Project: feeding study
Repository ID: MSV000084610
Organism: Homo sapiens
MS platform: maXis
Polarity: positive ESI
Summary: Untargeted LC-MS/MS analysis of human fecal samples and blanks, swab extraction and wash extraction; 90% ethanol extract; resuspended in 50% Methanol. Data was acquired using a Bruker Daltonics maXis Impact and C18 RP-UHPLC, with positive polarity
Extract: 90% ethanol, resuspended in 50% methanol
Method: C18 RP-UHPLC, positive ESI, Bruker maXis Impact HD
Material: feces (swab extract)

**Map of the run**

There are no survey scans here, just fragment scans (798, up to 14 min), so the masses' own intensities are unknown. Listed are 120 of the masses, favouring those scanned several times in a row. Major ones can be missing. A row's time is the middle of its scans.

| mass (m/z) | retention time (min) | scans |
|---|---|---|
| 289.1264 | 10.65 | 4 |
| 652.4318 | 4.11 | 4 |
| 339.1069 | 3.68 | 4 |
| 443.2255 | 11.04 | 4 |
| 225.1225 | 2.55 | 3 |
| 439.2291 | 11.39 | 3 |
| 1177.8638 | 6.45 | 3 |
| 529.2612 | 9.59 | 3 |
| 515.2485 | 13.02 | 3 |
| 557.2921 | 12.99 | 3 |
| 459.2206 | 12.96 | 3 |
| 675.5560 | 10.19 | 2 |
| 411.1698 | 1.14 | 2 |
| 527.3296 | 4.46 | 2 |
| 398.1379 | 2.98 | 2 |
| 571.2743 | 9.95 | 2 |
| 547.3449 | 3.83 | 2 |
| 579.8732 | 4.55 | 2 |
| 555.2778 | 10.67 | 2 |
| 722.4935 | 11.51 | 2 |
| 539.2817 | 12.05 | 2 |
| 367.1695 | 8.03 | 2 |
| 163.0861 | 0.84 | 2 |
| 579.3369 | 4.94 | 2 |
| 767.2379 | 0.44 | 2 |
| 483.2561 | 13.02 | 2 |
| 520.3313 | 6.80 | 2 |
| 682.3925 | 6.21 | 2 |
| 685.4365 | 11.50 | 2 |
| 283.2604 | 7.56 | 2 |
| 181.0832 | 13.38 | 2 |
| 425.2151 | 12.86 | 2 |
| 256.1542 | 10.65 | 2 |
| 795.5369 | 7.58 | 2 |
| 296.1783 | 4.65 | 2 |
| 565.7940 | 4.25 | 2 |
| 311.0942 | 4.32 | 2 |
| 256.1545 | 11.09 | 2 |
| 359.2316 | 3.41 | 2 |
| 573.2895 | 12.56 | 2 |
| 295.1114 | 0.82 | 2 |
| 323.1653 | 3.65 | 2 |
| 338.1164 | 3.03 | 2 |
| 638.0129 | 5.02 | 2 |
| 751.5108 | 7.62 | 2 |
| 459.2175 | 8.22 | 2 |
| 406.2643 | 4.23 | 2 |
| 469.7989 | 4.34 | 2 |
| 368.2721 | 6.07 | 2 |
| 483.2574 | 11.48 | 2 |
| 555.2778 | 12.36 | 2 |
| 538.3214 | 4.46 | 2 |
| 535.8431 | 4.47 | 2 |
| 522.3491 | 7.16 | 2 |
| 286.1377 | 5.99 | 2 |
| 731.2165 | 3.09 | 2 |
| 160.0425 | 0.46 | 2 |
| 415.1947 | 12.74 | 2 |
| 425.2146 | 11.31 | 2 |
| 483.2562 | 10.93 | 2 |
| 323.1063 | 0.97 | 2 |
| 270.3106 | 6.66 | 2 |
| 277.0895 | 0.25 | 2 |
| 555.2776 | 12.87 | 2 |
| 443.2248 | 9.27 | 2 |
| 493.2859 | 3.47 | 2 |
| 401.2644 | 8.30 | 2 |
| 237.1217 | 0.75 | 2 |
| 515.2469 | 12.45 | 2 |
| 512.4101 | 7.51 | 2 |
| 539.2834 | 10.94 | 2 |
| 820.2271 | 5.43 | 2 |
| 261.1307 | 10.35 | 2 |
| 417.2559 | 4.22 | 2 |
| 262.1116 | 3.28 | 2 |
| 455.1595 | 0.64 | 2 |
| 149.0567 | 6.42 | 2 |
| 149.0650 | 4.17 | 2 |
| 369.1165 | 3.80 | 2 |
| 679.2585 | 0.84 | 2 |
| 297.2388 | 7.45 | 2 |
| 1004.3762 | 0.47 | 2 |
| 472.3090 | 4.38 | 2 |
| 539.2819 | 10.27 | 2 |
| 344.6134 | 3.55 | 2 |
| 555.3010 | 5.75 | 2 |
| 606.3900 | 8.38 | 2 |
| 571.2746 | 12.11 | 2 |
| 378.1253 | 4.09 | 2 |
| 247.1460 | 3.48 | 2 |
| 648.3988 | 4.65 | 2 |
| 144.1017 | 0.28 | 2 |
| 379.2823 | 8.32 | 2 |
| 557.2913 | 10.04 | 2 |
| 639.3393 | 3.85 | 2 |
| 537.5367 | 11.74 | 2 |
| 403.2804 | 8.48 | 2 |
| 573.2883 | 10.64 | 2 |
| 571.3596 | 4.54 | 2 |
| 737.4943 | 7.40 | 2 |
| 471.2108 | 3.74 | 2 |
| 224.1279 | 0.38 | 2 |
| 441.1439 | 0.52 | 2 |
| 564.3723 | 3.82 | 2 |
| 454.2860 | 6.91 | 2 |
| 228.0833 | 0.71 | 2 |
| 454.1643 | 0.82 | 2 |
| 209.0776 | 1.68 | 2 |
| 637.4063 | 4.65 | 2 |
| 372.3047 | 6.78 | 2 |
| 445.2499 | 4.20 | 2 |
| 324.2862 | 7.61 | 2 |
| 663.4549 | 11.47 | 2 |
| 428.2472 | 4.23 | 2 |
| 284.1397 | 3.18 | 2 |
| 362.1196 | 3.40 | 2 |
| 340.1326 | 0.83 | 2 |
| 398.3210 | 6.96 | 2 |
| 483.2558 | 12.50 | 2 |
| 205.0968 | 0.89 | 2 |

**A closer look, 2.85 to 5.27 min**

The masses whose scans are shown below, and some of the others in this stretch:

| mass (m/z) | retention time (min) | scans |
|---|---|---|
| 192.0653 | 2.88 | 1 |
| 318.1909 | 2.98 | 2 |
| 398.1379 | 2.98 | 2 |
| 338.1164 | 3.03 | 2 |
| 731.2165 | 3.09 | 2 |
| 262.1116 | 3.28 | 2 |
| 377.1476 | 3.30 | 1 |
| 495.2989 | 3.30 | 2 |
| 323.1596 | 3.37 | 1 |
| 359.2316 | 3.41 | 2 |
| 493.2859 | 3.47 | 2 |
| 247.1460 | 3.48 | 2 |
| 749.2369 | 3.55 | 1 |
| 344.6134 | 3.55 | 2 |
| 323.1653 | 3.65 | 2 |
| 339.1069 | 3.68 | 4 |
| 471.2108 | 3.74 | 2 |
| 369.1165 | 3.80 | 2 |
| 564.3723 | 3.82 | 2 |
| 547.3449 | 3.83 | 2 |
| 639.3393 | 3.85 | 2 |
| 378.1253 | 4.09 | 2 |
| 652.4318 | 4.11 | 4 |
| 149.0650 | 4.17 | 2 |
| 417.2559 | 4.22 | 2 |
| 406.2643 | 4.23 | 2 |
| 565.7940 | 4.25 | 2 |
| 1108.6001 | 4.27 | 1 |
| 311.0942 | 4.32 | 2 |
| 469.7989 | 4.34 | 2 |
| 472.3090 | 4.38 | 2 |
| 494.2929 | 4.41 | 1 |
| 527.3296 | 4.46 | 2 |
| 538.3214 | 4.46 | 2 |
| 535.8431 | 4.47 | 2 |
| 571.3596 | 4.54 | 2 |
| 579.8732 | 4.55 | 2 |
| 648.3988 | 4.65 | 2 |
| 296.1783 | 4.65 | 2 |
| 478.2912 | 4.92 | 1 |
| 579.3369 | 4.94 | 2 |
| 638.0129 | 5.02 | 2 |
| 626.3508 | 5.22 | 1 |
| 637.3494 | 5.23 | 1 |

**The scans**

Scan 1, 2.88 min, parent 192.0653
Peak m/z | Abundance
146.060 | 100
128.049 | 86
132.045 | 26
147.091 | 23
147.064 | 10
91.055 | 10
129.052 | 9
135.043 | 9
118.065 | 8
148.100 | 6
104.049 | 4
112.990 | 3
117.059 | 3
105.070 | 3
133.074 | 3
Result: Likely (2-oxo-2,3-dihydro-1H-indol-3-yl)acetic acid, O=C(O)CC1C(O)=Nc2ccccc21 (C10H9NO3, [M+H]+). (p = 0.81). Class: Indoles and derivatives. A better scan would help confirm this.
Ranked candidates for C10H9NO3 [M+H]+:
(2-oxo-2,3-dihydro-1H-indol-3-yl)acetic acid, O=C(O)CC1C(O)=Nc2ccccc21, p=81%
none of these, p=19%
Assigned peaks:
146.060: C9H8NO+
135.043: C8H7O2+
132.045: C8H6NO+ (*C1C(O)=Nc2ccccc21)
128.049: C9H6N+
118.065: C8H8N+
104.049: C7H6N+
91.055: C7H7+ benzyl/tropylium

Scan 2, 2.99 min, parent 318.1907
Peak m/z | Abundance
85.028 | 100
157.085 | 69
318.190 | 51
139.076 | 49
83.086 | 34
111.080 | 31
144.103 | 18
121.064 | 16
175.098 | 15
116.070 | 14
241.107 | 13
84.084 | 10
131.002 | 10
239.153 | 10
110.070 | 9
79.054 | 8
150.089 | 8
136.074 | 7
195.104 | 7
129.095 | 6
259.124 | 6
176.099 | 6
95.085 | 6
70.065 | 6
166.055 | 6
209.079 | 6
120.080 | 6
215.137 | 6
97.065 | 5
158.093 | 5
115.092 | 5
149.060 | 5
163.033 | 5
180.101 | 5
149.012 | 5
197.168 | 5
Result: Tentatively the lipid CAR 8:1;O2 (C15H27NO6, [M+H]+). (p = 0.51).
Assigned peaks:
318.190: precursor
241.107: C12H17O5+
175.098: C8H15O4+
157.085: C8H13O3+
149.060: C9H9O2+
144.103: C7H14NO2+
139.076: C8H11O2+
136.074: C8H10NO+
121.064: C8H9O+
120.080: C8H10N+
116.070: C5H10NO2+
111.080: C7H11O+
97.065: C6H9O+
95.085: C7H11+
85.028: C4H5O2+
83.086: C6H11+
79.054: C6H7+
70.065: C4H8N+

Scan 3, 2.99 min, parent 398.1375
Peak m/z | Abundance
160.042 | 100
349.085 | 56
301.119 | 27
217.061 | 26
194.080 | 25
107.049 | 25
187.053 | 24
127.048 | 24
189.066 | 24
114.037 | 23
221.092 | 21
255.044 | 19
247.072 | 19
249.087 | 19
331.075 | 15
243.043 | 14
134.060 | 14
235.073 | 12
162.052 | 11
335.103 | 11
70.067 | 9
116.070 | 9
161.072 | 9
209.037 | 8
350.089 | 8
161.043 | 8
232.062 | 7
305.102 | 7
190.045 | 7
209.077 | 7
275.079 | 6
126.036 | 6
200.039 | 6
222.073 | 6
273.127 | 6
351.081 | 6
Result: Tentative composition C17H24N3O6S+. (p = 0.70).
Assigned peaks:
349.085: C16H17N2O5S+
335.103: C16H19N2O4S+
331.075: C16H15N2O4S+
273.127: C12H21N2O3S+
249.087: C12H13N2O4+
243.043: C9H11N2O4S+
221.092: C11H13N2O3+
217.061: C11H9N2O3+
209.077: C6H13N2O6+
194.080: C10H12NO3+
189.066: C10H9N2O2+
160.042: C6H10NO2S+
134.060: C8H8NO+
126.036: C6H8NS+
116.070: C5H10NO2+
114.037: C5H8NS+
107.049: C7H7O+
70.067: C4H8N+

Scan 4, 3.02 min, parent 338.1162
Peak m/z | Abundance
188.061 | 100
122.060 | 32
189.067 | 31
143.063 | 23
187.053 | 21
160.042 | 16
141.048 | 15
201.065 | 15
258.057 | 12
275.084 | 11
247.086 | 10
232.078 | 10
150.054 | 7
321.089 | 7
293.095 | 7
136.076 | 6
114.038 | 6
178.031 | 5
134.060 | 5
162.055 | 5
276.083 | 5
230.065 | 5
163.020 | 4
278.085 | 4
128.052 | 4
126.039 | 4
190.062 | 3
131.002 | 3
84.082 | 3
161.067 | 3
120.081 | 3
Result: C15H20N3O4S+; most likely C15H19N3O4S as [M+H]+. No structure assigned. (p = 0.87).
Assigned peaks:
321.089: C15H17N2O4S+
293.095: C14H17N2O3S+
278.085: C14H16NO3S+
276.083: C13H14N3O2S+
275.084: C14H15N2O2S+
232.078: C13H14NOS+
230.065: C13H12NOS+
201.065: C11H9N2O2+
187.053: C7H11N2O2S+
163.020: C9H7OS+
162.055: C9H8NO2+
160.042: C6H10NO2S+
150.054: C8H8NO2+
143.063: C6H11N2S+
141.048: C6H9N2S+
136.076: C8H10NO+
134.060: C8H8NO+
128.052: C6H10NS+
122.060: C7H8NO+
114.038: C5H8NS+

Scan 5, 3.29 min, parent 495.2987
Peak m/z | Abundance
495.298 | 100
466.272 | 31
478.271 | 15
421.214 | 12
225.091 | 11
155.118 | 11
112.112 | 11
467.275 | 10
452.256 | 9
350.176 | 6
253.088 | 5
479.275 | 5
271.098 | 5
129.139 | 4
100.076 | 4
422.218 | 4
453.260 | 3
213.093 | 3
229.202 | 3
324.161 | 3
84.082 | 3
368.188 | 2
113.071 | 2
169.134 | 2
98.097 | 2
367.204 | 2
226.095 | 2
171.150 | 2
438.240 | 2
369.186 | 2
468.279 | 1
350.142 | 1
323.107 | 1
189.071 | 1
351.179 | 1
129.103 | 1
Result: C28H39N4O4+; most likely C28H38N4O4 as [M+H]+. No structure assigned. (p = 0.72). Class: Macrolactams. A better scan would help confirm this.
Ranked candidates for C28H38N4O4 [M+H]+:
O=C1CC2NCCCNCCCCN(CCCN1)C(=O)CCc1ccc(O)c(c1)Oc1ccc2cc1 (in silico), p=12%
none of these, p=88%
Assigned peaks:
495.298: precursor
478.271: C28H36N3O4+
466.272: C27H36N3O4+
452.256: C26H34N3O4+
438.240: C25H32N3O4+
421.214: C25H29N2O4+
369.186: C26H25O2+
350.176: C22H24NO3+
350.142: C21H20NO4+
324.161: C20H22NO3+
253.088: C16H13O3+
229.202: C11H25N4O+
225.091: C15H13O2+
213.093: C14H13O2+
189.071: C15H9+
171.150: C9H19N2O+
169.134: C9H17N2O+
155.118: C8H15N2O+
129.139: C7H17N2+
113.071: C5H9N2O+
112.112: C7H14N+
100.076: C5H10NO+
98.097: C6H12N+
84.082: C5H10N+

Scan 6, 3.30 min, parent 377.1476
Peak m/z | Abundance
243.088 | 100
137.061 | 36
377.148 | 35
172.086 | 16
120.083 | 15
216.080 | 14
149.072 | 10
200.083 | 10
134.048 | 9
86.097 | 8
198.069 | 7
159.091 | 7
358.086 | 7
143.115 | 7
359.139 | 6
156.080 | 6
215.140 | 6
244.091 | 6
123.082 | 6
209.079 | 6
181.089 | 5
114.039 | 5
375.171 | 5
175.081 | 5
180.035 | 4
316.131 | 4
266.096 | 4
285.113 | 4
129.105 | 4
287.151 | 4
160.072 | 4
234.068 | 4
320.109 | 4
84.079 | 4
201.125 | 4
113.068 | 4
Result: Likely Riboflavin, Cc1cc2nc3c(=O)[nH]c(=O)nc-3n(CC(O)C(O)C(O)CO)c2cc1C (C17H20N4O6, [M+H]+). (p = 0.82). Class: Pteridines and derivatives.
Ranked candidates for C17H20N4O6 [M+H]+:
Riboflavin, Cc1cc2nc3c(=O)[nH]c(=O)nc-3n(CC(O)C(O)C(O)CO)c2cc1C, p=82%
Cc1ccc2c(nc3c(=O)[nH]c(=O)nc-3n2CC(O)C(O)C(O)CO)c1C, p=7%
Cc1cc2nc3[nH]c(=O)n(CC(O)C(O)C(O)CO)c(=O)c3nc2cc1C, p=3%
none of these, p=8%
Assigned peaks:
377.148: precursor
359.139: C17H19N4O5+
320.109: C16H18NO6+
316.131: C16H18N3O4+
287.151: C15H19N4O2+
234.068: C14H8N3O+
216.080: C16H10N+
201.125: C9H17N2O3+
175.081: C5H11N4O3+
172.086: C10H10N3+
160.072: C5H10N3O3+
159.091: C10H11N2+
156.080: C11H10N+
149.072: C8H9N2O+
137.061: C8H9O2+
120.083: C8H10N+
86.097: C5H12N+
84.079: C5H10N+

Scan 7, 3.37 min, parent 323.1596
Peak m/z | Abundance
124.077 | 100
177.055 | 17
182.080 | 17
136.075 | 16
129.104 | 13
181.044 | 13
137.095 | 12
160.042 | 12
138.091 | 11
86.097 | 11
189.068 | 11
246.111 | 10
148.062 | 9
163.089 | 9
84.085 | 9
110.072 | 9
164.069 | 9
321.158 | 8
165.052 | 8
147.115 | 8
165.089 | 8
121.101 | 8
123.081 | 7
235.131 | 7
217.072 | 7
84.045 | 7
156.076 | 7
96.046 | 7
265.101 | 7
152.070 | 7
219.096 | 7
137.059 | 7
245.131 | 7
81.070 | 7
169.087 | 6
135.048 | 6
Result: Ion formula C16H23N2O5+; adduct and structure open. A better scan would help confirm this. (p = 0.93).
Assigned peaks:
246.111: C14H16NO3+
245.131: C14H17N2O2+
219.096: C8H15N2O5+
189.068: C15H9+
182.080: C9H12NO3+
177.055: C10H9O3+
169.087: C9H13O3+
165.089: C10H13O2+
164.069: C9H10NO2+
152.070: C8H10NO2+
148.062: C5H10NO4+
147.115: C11H15+
138.091: C8H12NO+
137.095: C9H13O+
137.059: C8H9O2+
136.075: C8H10NO+
124.077: C7H10NO+
123.081: C8H11O+
121.101: C9H13+
86.097: C5H12N+
84.045: C4H6NO+
81.070: C6H9+

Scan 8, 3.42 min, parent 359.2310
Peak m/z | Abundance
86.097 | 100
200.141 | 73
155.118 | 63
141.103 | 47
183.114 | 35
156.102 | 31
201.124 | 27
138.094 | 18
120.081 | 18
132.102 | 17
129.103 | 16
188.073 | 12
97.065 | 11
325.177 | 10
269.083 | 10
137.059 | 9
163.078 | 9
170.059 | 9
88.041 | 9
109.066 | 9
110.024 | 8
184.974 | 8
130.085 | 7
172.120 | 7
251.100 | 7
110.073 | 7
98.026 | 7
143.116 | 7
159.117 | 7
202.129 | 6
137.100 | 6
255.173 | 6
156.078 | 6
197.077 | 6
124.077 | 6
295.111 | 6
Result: [M+H]+ of C16H30N4O5; a weak lead is Asn-Ile-Leu, CCC(C)C(NC(=O)C(N)CC(N)=O)C(=O)NC(CC(C)C)C(=O)O or something close to it. (p = 0.52). Class: Polypeptides.
Assigned peaks:
255.173: C13H23N2O3+
201.124: C9H17N2O3+
183.114: C9H15N2O2+
170.059: C11H8NO+
159.117: C12H15+
156.102: C8H14NO2+
156.078: C6H10N3O2+
155.118: C8H15N2O+
141.103: C7H13N2O+
137.059: C8H9O2+
132.102: C6H14NO2+
129.103: C6H13N2O+
124.077: C7H10NO+
120.081: C8H10N+
110.024: C5H4NO2+
109.066: C7H9O+
97.065: C6H9O+
88.041: C3H6NO2+
86.097: C5H12N+

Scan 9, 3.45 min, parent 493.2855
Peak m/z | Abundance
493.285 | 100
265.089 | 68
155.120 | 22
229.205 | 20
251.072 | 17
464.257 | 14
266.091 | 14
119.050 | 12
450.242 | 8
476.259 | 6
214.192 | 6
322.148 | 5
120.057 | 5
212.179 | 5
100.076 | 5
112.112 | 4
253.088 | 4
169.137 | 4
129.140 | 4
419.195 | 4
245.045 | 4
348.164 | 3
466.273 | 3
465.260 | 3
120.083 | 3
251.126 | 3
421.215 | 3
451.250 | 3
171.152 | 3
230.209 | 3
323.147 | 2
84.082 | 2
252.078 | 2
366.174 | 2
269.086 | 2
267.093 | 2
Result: [M+H]+ of C28H36N4O4; a weak lead is O=C1C2c3cc(ccc3OC2c2ccc(O)cc2)C2CC(O)=NCCCN1CCCCNCCCN2 or something close to it. (p = 0.51).
Ranked candidates for C28H36N4O4 [M+H]+:
O=C1C2c3cc(ccc3OC2c2ccc(O)cc2)C2CC(O)=NCCCN1CCCCNCCCN2, p=35%
O=C1CC2NCCCNCCCCN(CCCN1)C(=O)C=Cc1ccc(O)c(c1)Oc1ccc2cc1, p=12%
O=C1CC2NCCCNCCCCN(CCCN1)C(=O)C1c3c(cccc32)OC1c1ccc(O)cc1, p=11%
O=C1CC2NCCCCNCCCN(CCCN1)C(=O)C1c3cc2ccc3OC1c1ccc(O)cc1, p=6%
none of these, p=36%
Assigned peaks:
493.285: precursor
476.259: C28H34N3O4+
466.273: C27H36N3O4+
464.257: C27H34N3O4+
450.242: C26H32N3O4+
419.195: C25H27N2O4+
251.126: C14H19O4+
251.072: C16H11O3+
229.205: C11H25N4O+
214.192: C11H24N3O+
155.120: C8H15N2O+
129.140: C7H17N2+
120.083: C8H10N+
119.050: C8H7O+
112.112: C7H14N+
100.076: C5H10NO+

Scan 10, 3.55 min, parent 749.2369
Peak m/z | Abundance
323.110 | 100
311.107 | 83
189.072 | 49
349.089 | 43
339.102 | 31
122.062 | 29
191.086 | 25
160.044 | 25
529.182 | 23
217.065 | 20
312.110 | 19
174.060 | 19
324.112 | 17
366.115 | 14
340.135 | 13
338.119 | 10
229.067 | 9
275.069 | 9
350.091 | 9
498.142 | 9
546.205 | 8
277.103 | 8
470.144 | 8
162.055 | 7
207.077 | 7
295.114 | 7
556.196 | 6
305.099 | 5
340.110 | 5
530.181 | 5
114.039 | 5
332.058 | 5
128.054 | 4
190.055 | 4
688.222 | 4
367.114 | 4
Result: C32H41N6O11S2+; most likely C32H40N6O11S2 as [M+H]+. No structure assigned. (p = 0.89).
Ranked candidates for C32H40N6O11S2 [M+H]+:
CC1(C)SC(C(NC(=O)C(NC(=O)C(NC(=O)C(N)c2ccc(O)cc2)C2NC(C(=O)O)C(C)(C)S2)c2ccc(O)cc2)C(=O)O)NC1C(=O)O, p=35%
CC1(C)SC(CNC(=O)C(NC(=O)C(NC(=O)C(NC(=O)O)c2ccc(O)cc2)C2NC(C(=O)O)C(C)(C)S2)c2ccc(O)cc2)NC1C(=O)O (in silico), p=6%
CC1(C)SC(CN(C(=O)O)C(=O)C(NC(=O)C(NC(=O)C(N)c2ccc(O)cc2)C2NC(C(=O)O)C(C)(C)S2)c2ccc(O)cc2)NC1C(=O)O (in silico), p=3%
none of these, p=56%
Assigned peaks:
207.077: C10H11N2O3+
190.055: C7H12NO3S+
174.060: C7H12NO2S+
162.055: C9H8NO2+
160.044: C6H10NO2S+
128.054: C6H10NS+

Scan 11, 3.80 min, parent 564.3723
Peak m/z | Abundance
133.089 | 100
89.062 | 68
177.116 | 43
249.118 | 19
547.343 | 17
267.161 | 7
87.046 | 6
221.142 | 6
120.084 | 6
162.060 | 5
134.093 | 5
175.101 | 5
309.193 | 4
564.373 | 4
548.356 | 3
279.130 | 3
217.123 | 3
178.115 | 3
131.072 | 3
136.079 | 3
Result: Tentative composition C28H54NO10+. This spectrum alone may not be enough to confirm it. (p = 0.63).
Assigned peaks:
564.373: precursor
547.343: C28H51O10+
87.046: C4H7O2+

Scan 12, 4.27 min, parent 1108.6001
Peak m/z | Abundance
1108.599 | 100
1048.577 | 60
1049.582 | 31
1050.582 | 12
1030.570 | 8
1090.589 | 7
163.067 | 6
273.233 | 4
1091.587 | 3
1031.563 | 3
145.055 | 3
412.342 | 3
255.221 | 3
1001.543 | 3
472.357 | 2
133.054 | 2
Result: Tentative composition C53H90NO23+. Another ion of the same compound would help confirm this. (p = 0.51).
Assigned peaks:
1108.599: precursor
1090.589: C53H88NO22+
1049.582: C52H89O21+
1048.577: C51H86NO21+
1031.563: C48H87O23+
1001.543: C47H85O22+
412.342: C24H46NO4+

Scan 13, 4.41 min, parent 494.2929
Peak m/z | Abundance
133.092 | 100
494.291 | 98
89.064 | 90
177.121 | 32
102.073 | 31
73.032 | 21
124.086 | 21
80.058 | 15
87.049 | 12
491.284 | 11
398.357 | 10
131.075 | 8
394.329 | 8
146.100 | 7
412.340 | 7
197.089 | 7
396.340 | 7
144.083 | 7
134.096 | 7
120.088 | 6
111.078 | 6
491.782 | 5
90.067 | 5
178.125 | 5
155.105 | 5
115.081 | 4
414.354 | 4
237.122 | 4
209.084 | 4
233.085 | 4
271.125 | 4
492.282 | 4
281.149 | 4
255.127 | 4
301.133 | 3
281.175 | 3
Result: Tentative composition C27H44NO5S+. A better scan would help confirm this. Some main peaks are unassigned, so the spectrum may be mixed.

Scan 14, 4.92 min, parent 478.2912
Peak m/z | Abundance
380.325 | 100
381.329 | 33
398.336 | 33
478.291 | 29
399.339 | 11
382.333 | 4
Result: Tentative composition C27H44NO4S+.

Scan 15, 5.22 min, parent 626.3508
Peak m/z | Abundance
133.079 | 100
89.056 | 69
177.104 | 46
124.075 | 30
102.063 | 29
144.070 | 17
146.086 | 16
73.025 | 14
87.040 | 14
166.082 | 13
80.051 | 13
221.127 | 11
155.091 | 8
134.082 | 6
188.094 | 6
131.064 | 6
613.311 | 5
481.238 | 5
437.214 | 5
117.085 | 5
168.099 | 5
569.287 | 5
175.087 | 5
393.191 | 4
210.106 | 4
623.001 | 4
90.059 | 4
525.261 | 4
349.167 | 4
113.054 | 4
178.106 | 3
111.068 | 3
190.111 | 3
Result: Tentative composition C32H52NO11+. A better scan would help confirm this. Some main peaks are unassigned, so the spectrum may be mixed.

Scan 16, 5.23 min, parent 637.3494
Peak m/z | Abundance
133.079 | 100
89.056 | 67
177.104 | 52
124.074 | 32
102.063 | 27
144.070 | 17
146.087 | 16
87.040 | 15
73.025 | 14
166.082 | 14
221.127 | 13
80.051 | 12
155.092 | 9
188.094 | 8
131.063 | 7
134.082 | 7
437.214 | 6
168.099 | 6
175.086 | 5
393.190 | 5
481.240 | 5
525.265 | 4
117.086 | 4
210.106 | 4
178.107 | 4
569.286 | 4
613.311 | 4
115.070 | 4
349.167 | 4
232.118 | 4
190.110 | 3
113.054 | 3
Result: Tentative composition C32H54NaO11+. Another ion of the same compound would help confirm this. Some main peaks are unassigned, so the spectrum may be mixed.

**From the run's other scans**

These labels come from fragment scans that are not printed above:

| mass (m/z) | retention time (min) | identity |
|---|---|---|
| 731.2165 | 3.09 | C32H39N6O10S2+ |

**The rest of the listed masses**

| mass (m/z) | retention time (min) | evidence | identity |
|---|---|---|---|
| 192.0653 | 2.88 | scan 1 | likely (2-oxo-2,3-dihydro-1H-indol-3-yl)acetic acid, C10H9NO3 [M+H]+ |
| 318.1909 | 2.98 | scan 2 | tentatively CAR 8:1;O2, C15H27NO6 [M+H]+ |
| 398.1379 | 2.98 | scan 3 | tentatively C17H24N3O6S+ |
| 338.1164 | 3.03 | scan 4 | probably C15H19N3O4S [M+H]+ |
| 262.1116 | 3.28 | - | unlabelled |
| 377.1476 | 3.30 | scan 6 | likely Riboflavin, C17H20N4O6 [M+H]+ |
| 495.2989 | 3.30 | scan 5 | probably C28H38N4O4 [M+H]+ |
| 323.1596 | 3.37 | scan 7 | probably C16H23N2O5+ |
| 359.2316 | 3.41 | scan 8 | tentatively Asn-Ile-Leu or an isomer, C16H30N4O5 [M+H]+ |
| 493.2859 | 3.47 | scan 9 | tentatively O=C1C2c3cc(ccc3OC2c2ccc(O)cc2)C2CC(O)=NCCCN1CCCCNCCCN2 or an isomer, C28H36N4O4 [M+H]+ |
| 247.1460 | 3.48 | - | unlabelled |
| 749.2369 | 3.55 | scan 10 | probably C32H40N6O11S2 [M+H]+ |
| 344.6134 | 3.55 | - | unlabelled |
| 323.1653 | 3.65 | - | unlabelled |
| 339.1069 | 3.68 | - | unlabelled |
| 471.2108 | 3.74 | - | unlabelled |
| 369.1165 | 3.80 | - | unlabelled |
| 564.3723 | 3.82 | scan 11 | tentatively C28H54NO10+ |
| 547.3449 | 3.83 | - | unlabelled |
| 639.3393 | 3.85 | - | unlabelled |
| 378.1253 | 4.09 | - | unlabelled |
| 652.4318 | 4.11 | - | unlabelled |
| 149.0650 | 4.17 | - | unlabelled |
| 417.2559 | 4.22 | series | likely an ethoxylated polymer, one of a series with steps of C2H4O |
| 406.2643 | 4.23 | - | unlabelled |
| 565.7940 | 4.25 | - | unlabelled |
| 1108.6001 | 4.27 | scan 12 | tentatively C53H90NO23+ |
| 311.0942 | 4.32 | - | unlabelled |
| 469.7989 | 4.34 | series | likely an ethoxylated polymer, one of a series with steps of C2H4O |
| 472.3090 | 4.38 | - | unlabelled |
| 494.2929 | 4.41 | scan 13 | tentatively C27H44NO5S+ (the spectrum may be mixed), in a PEG-type series, so probably a contaminant |
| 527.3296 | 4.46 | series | likely an ethoxylated polymer, one of a series with steps of C2H4O |
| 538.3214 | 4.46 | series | likely an ethoxylated polymer, one of a series with steps of C2H4O |
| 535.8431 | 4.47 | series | likely an ethoxylated polymer, one of a series with steps of C2H4O |
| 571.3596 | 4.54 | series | likely an ethoxylated polymer, one of a series with steps of C2H4O |
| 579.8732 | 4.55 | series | likely an ethoxylated polymer, one of a series with steps of C2H4O |
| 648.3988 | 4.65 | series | likely an ethoxylated polymer, one of a series with steps of C2H4O |
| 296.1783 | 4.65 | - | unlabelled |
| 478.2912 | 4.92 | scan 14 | tentatively C27H44NO4S+ |
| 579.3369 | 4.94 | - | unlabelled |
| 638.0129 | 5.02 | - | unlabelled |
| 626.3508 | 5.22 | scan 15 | tentatively C32H52NO11+ (the spectrum may be mixed) |
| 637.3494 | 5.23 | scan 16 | tentatively C32H54NaO11+ (the spectrum may be mixed) |